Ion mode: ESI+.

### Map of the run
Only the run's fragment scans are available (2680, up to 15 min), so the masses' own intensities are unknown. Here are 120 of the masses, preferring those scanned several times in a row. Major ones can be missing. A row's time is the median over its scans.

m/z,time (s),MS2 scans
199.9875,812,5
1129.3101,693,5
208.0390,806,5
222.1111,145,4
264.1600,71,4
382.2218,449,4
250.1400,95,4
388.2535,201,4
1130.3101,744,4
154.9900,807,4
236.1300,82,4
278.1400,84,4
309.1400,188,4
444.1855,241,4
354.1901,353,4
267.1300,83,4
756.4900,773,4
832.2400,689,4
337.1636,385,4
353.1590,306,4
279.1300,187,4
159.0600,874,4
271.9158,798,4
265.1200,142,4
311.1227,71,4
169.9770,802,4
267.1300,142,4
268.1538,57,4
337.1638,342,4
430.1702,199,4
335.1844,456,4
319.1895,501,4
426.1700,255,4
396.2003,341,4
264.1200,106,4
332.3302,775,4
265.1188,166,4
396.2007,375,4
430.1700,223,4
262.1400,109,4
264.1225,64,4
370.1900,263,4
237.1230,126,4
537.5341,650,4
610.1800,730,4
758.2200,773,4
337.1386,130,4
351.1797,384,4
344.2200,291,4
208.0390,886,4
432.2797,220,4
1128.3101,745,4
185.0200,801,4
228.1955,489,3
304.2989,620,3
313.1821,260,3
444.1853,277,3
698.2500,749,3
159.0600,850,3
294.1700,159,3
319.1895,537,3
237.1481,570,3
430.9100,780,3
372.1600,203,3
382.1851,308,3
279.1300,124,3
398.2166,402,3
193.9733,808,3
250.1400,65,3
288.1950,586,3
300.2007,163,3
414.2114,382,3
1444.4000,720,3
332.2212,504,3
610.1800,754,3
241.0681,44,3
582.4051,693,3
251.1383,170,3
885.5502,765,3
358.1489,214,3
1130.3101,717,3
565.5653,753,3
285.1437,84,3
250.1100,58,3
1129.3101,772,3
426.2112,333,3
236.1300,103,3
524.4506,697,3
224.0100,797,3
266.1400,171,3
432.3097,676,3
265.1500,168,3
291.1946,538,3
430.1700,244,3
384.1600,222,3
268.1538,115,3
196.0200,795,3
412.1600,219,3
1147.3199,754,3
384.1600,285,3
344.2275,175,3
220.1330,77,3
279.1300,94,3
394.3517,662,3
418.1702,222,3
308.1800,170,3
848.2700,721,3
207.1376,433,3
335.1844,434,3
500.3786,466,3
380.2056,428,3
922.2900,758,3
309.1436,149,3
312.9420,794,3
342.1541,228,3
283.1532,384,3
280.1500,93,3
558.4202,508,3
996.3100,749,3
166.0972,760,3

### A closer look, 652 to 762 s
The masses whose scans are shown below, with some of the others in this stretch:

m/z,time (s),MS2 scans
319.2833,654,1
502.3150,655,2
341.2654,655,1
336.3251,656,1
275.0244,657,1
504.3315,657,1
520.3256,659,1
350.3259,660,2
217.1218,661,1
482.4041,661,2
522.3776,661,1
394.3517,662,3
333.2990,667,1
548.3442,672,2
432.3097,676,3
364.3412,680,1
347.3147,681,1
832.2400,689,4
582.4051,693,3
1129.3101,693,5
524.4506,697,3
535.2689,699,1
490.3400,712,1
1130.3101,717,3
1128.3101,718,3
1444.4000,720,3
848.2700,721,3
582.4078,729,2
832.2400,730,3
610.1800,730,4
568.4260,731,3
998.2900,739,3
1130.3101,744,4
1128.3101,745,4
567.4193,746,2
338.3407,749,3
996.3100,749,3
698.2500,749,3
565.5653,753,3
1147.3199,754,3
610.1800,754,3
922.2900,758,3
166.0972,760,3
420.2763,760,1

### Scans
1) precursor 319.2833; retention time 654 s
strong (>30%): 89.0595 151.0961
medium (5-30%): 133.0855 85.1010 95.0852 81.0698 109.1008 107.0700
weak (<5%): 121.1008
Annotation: Level 3: C18H38O4 | [M+H]+ | Triethylene Glycol Monododecyl Ether or isomer | CCCCCCCCCCCCOCCOCCOCCO The spectrum does not place double bonds or branches.
Peak assignments:
- 85.1010 C6H13+
- 107.0700 C4H11O3+
- 151.0961 C6H15O4+ (loss of C12H24)

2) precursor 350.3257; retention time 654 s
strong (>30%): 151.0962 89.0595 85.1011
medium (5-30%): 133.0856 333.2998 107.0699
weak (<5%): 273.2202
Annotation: [M+NH4]+ of C19H40O4; a weak lead is 2-[2-(2-tridecoxyethoxy)ethoxy]ethanol, CCCCCCCCCCCCCOCCOCCOCCO or something close to it. Likely class: Organooxygen compounds.
Peak assignments:
- 85.1011 C6H13+
- 107.0699 C4H11O3+
- 151.0962 C6H15O4+ (loss of C13H29N)
- 333.2998 C19H41O4+ (loss of NH3)

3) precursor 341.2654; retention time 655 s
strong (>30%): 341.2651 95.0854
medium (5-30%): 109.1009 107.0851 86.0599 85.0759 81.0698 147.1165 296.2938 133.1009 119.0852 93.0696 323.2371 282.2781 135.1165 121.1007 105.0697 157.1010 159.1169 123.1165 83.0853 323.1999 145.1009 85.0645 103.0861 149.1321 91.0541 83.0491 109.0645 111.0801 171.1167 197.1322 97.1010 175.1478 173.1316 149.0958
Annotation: Elutes with scan 1, and the two masses fit one molecule, C18H38O4, as [M+H]+ there and [M+Na]+ here. So this ion is probably C18H38NaO4+.
Peak assignments:
- 81.0698 C6H9+
- 83.0491 C5H7O+
- 83.0853 C6H11+
- 85.0645 C5H9O+
- 91.0541 C7H7+
- 93.0696 C7H9+
- 95.0854 C7H11+
- 97.1010 C7H13+
- 105.0697 C8H9+
- 107.0851 C8H11+
- 109.0645 C7H9O+
- 109.1009 C8H13+
- 111.0801 C7H11O+
- 119.0852 C9H11+
- 123.1165 C9H15+
- 135.1165 C10H15+
- 147.1165 C11H15+
- 149.1321 C11H17+
- 175.1478 C13H19+
- 341.2651 precursor

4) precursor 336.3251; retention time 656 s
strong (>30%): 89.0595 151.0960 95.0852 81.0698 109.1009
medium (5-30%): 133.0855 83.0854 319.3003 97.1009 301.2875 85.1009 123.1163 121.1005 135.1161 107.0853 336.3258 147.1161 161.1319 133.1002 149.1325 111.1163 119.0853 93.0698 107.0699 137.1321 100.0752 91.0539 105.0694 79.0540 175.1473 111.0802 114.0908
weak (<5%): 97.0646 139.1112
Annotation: Tentative composition C22H42NO+.
Peak assignments:
- 79.0540 C6H7+
- 81.0698 C6H9+
- 83.0854 C6H11+
- 85.1009 C6H13+
- 91.0539 C7H7+
- 93.0698 C7H9+
- 95.0852 C7H11+
- 97.0646 C6H9O+
- 97.1009 C7H13+
- 100.0752 C5H10NO+
- 105.0694 C8H9+
- 107.0853 C8H11+
- 109.1009 C8H13+
- 111.0802 C7H11O+
- 111.1163 C8H15+
- 114.0908 C6H12NO+
- 119.0853 C9H11+
- 123.1163 C9H15+
- 135.1161 C10H15+
- 137.1321 C10H17+ (loss of C12H25NO)
- 139.1112 C9H15O+ (loss of C13H27N)
- 147.1161 C11H15+
- 149.1325 C11H17+ (loss of C11H25NO)
- 161.1319 C12H17+
- 175.1473 C13H19+
- 301.2875 C22H37+ (loss of H2O + NH3)
- 336.3258 precursor

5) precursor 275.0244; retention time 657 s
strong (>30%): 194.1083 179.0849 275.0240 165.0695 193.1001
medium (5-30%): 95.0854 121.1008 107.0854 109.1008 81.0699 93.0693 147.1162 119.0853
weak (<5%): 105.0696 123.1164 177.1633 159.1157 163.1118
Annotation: Formula: undetermined. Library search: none.

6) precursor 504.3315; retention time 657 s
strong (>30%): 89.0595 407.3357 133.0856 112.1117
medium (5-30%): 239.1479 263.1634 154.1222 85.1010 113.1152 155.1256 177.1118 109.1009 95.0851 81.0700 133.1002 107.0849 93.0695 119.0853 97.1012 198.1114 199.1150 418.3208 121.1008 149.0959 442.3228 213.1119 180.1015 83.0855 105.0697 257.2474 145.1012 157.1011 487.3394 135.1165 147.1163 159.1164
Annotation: Tentative composition C29H46NO6+. A better scan would help confirm this.
Peak assignments:
- 81.0700 C6H9+
- 83.0855 C6H11+
- 85.1010 C6H13+
- 93.0695 C7H9+
- 95.0851 C7H11+
- 97.1012 C7H13+
- 105.0697 C8H9+
- 107.0849 C8H11+
- 109.1009 C8H13+
- 119.0853 C9H11+
- 135.1165 C10H15+
- 147.1163 C11H15+
- 149.0959 C10H13O+
- 154.1222 C9H16NO+
- 157.1011 C12H13+
- 159.1164 C12H15+
- 180.1015 C10H14NO2+
- 198.1114 C10H16NO3+
- 213.1119 C11H17O4+
- 239.1479 C10H23O6+
- 257.2474 C16H33O2+
- 263.1634 C16H23O3+

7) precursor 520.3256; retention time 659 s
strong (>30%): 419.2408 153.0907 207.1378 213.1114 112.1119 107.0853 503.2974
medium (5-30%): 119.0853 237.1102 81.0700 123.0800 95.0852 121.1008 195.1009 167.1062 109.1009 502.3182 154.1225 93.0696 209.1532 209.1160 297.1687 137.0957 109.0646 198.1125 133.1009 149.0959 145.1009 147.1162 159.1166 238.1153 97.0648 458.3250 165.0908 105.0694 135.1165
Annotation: Tentative composition C29H46NO7+.
Peak assignments:
- 81.0700 C6H9+
- 93.0696 C7H9+
- 95.0852 C7H11+
- 97.0648 C6H9O+
- 105.0694 C8H9+
- 107.0853 C8H11+
- 109.0646 C7H9O+
- 109.1009 C8H13+
- 119.0853 C9H11+
- 123.0800 C8H11O+
- 135.1165 C10H15+
- 137.0957 C9H13O+
- 147.1162 C11H15+
- 149.0959 C10H13O+
- 153.0907 C9H13O2+
- 154.1225 C9H16NO+
- 159.1166 C12H15+
- 165.0908 C10H13O2+
- 167.1062 C10H15O2+
- 195.1009 C11H15O3+
- 198.1125 C10H16NO3+
- 207.1378 C13H19O2+
- 209.1160 C12H17O3+
- 209.1532 C13H21O2+
- 213.1114 C11H17O4+
- 297.1687 C16H25O5+
- 419.2408 C24H35O6+ (loss of C5H11NO)
- 458.3250 C28H44NO4+ (loss of CH2O3)
- 503.2974 C29H43O7+ (loss of NH3)

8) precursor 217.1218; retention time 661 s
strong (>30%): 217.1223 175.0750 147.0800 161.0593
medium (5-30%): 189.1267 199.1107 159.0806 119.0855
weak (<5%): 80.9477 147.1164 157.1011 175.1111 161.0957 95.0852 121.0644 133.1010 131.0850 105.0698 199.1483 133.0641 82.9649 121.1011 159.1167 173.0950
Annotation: Ion formula C14H17O2+; adduct and structure open.
Peak assignments:
- 95.0852 C7H11+ (loss of C7H6O2)
- 105.0698 C8H9+ (loss of C6H8O2)
- 119.0855 C9H11+ (loss of C5H6O2)
- 121.0644 C8H9O+ (loss of C6H8O)
- 131.0850 C10H11+ (loss of C4H6O2)
- 133.0641 C9H9O+ (loss of C5H8O)
- 147.0800 C10H11O+ (loss of C4H6O)
- 147.1164 C11H15+ (loss of C3H2O2)
- 157.1011 C12H13+ (loss of C2H4O2)
- 159.0806 C11H11O+ (loss of C3H6O)
- 159.1167 C12H15+ (loss of C2H2O2)
- 161.0593 C10H9O2+ (loss of C4H8)
- 161.0957 C11H13O+ (loss of C3H4O)
- 173.0950 C12H13O+ (loss of C2H4O)
- 175.0750 C11H11O2+ (loss of C3H6)
- 175.1111 C12H15O+ (loss of C2H2O)
- 189.1267 C13H17O+ (loss of CO)
- 199.1107 C14H15O+ (loss of H2O)
- 217.1223 precursor

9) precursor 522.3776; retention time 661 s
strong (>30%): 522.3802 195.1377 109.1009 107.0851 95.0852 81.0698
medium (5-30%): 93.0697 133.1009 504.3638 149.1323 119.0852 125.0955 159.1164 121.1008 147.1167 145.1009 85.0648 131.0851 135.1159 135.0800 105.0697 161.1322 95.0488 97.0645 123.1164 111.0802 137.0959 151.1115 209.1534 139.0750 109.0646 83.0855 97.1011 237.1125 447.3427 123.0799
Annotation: Ion formula C30H52NO6+; adduct and structure open.
Peak assignments:
- 81.0698 C6H9+
- 83.0855 C6H11+
- 85.0648 C5H9O+
- 93.0697 C7H9+
- 95.0488 C6H7O+
- 95.0852 C7H11+
- 97.0645 C6H9O+
- 97.1011 C7H13+
- 105.0697 C8H9+
- 107.0851 C8H11+
- 109.0646 C7H9O+
- 109.1009 C8H13+
- 111.0802 C7H11O+
- 119.0852 C9H11+
- 123.0799 C8H11O+
- 123.1164 C9H15+
- 125.0955 C8H13O+
- 131.0851 C10H11+
- 135.0800 C9H11O+
- 135.1159 C10H15+
- 137.0959 C9H13O+
- 139.0750 C8H11O2+
- 147.1167 C11H15+
- 149.1323 C11H17+
- 151.1115 C10H15O+
- 159.1164 C12H15+
- 161.1322 C12H17+
- 195.1377 C12H19O2+
- 209.1534 C13H21O2+
- 522.3802 precursor

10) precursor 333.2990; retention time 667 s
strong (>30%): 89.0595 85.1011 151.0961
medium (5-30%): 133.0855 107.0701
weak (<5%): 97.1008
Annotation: Ion formula C19H41O4+; adduct and structure open. Likely class: Organooxygen compounds.
Peak assignments:
- 85.1011 C6H13+
- 97.1008 C7H13+
- 107.0701 C4H11O3+
- 151.0961 C6H15O4+ (loss of C13H26)

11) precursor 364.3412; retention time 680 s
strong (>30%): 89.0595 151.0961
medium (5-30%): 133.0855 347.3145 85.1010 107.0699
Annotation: [M+NH4]+ of C20H42O4; a weak lead is 2-[2-(2-tetradecoxyethoxy)ethoxy]ethanol, CCCCCCCCCCCCCCOCCOCCOCCO or something close to it. Likely class: Organooxygen compounds.
Peak assignments:
- 85.1010 C6H13+
- 107.0699 C4H11O3+
- 151.0961 C6H15O4+
- 347.3145 C20H43O4+ (loss of NH3)

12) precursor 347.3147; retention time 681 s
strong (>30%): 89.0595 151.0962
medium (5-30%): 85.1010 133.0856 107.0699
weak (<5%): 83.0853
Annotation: Comes out with scan 11, and the two masses fit one molecule, C20H42O4, as [M+NH4]+ there and [M+H]+ here. The ion is then C20H43O4+.
Peak assignments:
- 83.0853 C6H11+
- 85.1010 C6H13+
- 107.0699 C4H11O3+
- 151.0962 C6H15O4+ (loss of C14H28)

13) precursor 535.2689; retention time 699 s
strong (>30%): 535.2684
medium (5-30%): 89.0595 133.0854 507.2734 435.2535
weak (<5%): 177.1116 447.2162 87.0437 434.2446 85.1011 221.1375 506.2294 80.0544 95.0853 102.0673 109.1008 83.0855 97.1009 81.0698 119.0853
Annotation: Mass differences fit CO to 507.2734. Fragments with one fitting formula: 109.1008 C8H13+, 95.0853 C7H11+, 89.0595 C4H9O2+, 87.0437 C4H7O2+, 85.1011 C6H13+. Commonly read as 89.0595 (polyethylene glycol unit), though other structures fit. Tentative formulas, best first: C32H39O7+, score 0.42. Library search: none.

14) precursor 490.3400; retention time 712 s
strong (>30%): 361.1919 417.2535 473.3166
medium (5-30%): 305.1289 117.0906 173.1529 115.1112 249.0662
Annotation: Fragments with one fitting formula: 173.1529 C10H21O2+, 117.0906 C6H13O2+, 115.1112 C7H15O+. Formula: undetermined. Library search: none.

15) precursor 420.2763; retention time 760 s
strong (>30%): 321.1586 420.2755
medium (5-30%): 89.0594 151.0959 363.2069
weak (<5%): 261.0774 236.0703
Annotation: Fragments with one fitting formula: 89.0594 C4H9O2+. Tentative formulas, best first: C21H42NO5S+, score 0.25. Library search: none.

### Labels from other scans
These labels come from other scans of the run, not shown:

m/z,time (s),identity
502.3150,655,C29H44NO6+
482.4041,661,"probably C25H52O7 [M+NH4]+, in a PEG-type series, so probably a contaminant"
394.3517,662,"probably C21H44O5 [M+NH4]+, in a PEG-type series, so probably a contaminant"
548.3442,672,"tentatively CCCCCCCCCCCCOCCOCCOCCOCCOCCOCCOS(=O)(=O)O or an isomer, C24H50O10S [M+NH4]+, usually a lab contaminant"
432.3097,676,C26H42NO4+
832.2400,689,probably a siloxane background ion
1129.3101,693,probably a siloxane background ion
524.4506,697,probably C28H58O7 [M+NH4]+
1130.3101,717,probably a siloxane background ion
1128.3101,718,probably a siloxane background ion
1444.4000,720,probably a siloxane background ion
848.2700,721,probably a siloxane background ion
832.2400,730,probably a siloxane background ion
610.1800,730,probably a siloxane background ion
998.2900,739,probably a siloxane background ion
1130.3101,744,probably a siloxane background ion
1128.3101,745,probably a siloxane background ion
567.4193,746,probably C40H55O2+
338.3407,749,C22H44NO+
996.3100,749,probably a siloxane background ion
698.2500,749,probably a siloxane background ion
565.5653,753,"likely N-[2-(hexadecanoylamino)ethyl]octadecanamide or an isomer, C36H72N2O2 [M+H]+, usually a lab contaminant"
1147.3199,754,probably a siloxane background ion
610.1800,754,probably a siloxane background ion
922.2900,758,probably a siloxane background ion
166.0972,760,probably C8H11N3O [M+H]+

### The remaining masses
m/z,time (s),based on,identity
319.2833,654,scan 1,"tentatively Triethylene Glycol Monododecyl Ether or an isomer, C18H38O4 [M+H]+, usually a lab contaminant"
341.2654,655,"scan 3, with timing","probably [M+Na]+ of the molecule that gives 319.2833 (tentatively Triethylene Glycol Monododecyl Ether or an isomer), usually a lab contaminant"
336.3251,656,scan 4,tentatively C22H42NO+
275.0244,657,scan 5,not assigned
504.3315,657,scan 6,tentatively C29H46NO6+
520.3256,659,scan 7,tentatively C29H46NO7+
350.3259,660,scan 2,"tentatively 2-[2-(2-tridecoxyethoxy)ethoxy]ethanol or an isomer, C19H40O4 [M+NH4]+, usually a lab contaminant"
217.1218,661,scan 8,C14H17O2+
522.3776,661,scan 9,C30H52NO6+
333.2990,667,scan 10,C19H41O4+
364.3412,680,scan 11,"tentatively 2-[2-(2-tetradecoxyethoxy)ethoxy]ethanol or an isomer, C20H42O4 [M+NH4]+, usually a lab contaminant"
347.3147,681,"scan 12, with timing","probably [M+H]+ of the molecule that gives 364.3412 (tentatively 2-[2-(2-tetradecoxyethoxy)ethoxy]ethanol or an isomer), usually a lab contaminant"
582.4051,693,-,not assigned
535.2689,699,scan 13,not assigned
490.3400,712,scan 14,not assigned
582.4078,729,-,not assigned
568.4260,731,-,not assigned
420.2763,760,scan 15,not assigned

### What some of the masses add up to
- At 654 s, 2 masses probably come from one molecule, tentatively Triethylene Glycol Monododecyl Ether or an isomer (C18H38O4), usually a lab contaminant: 319.2833 [M+H]+ and 341.2654 [M+Na]+.
- At 680 s, 2 masses probably come from one molecule, tentatively 2-[2-(2-tetradecoxyethoxy)ethoxy]ethanol or an isomer (C20H42O4), usually a lab contaminant: 364.3412 [M+NH4]+ and 347.3147 [M+H]+.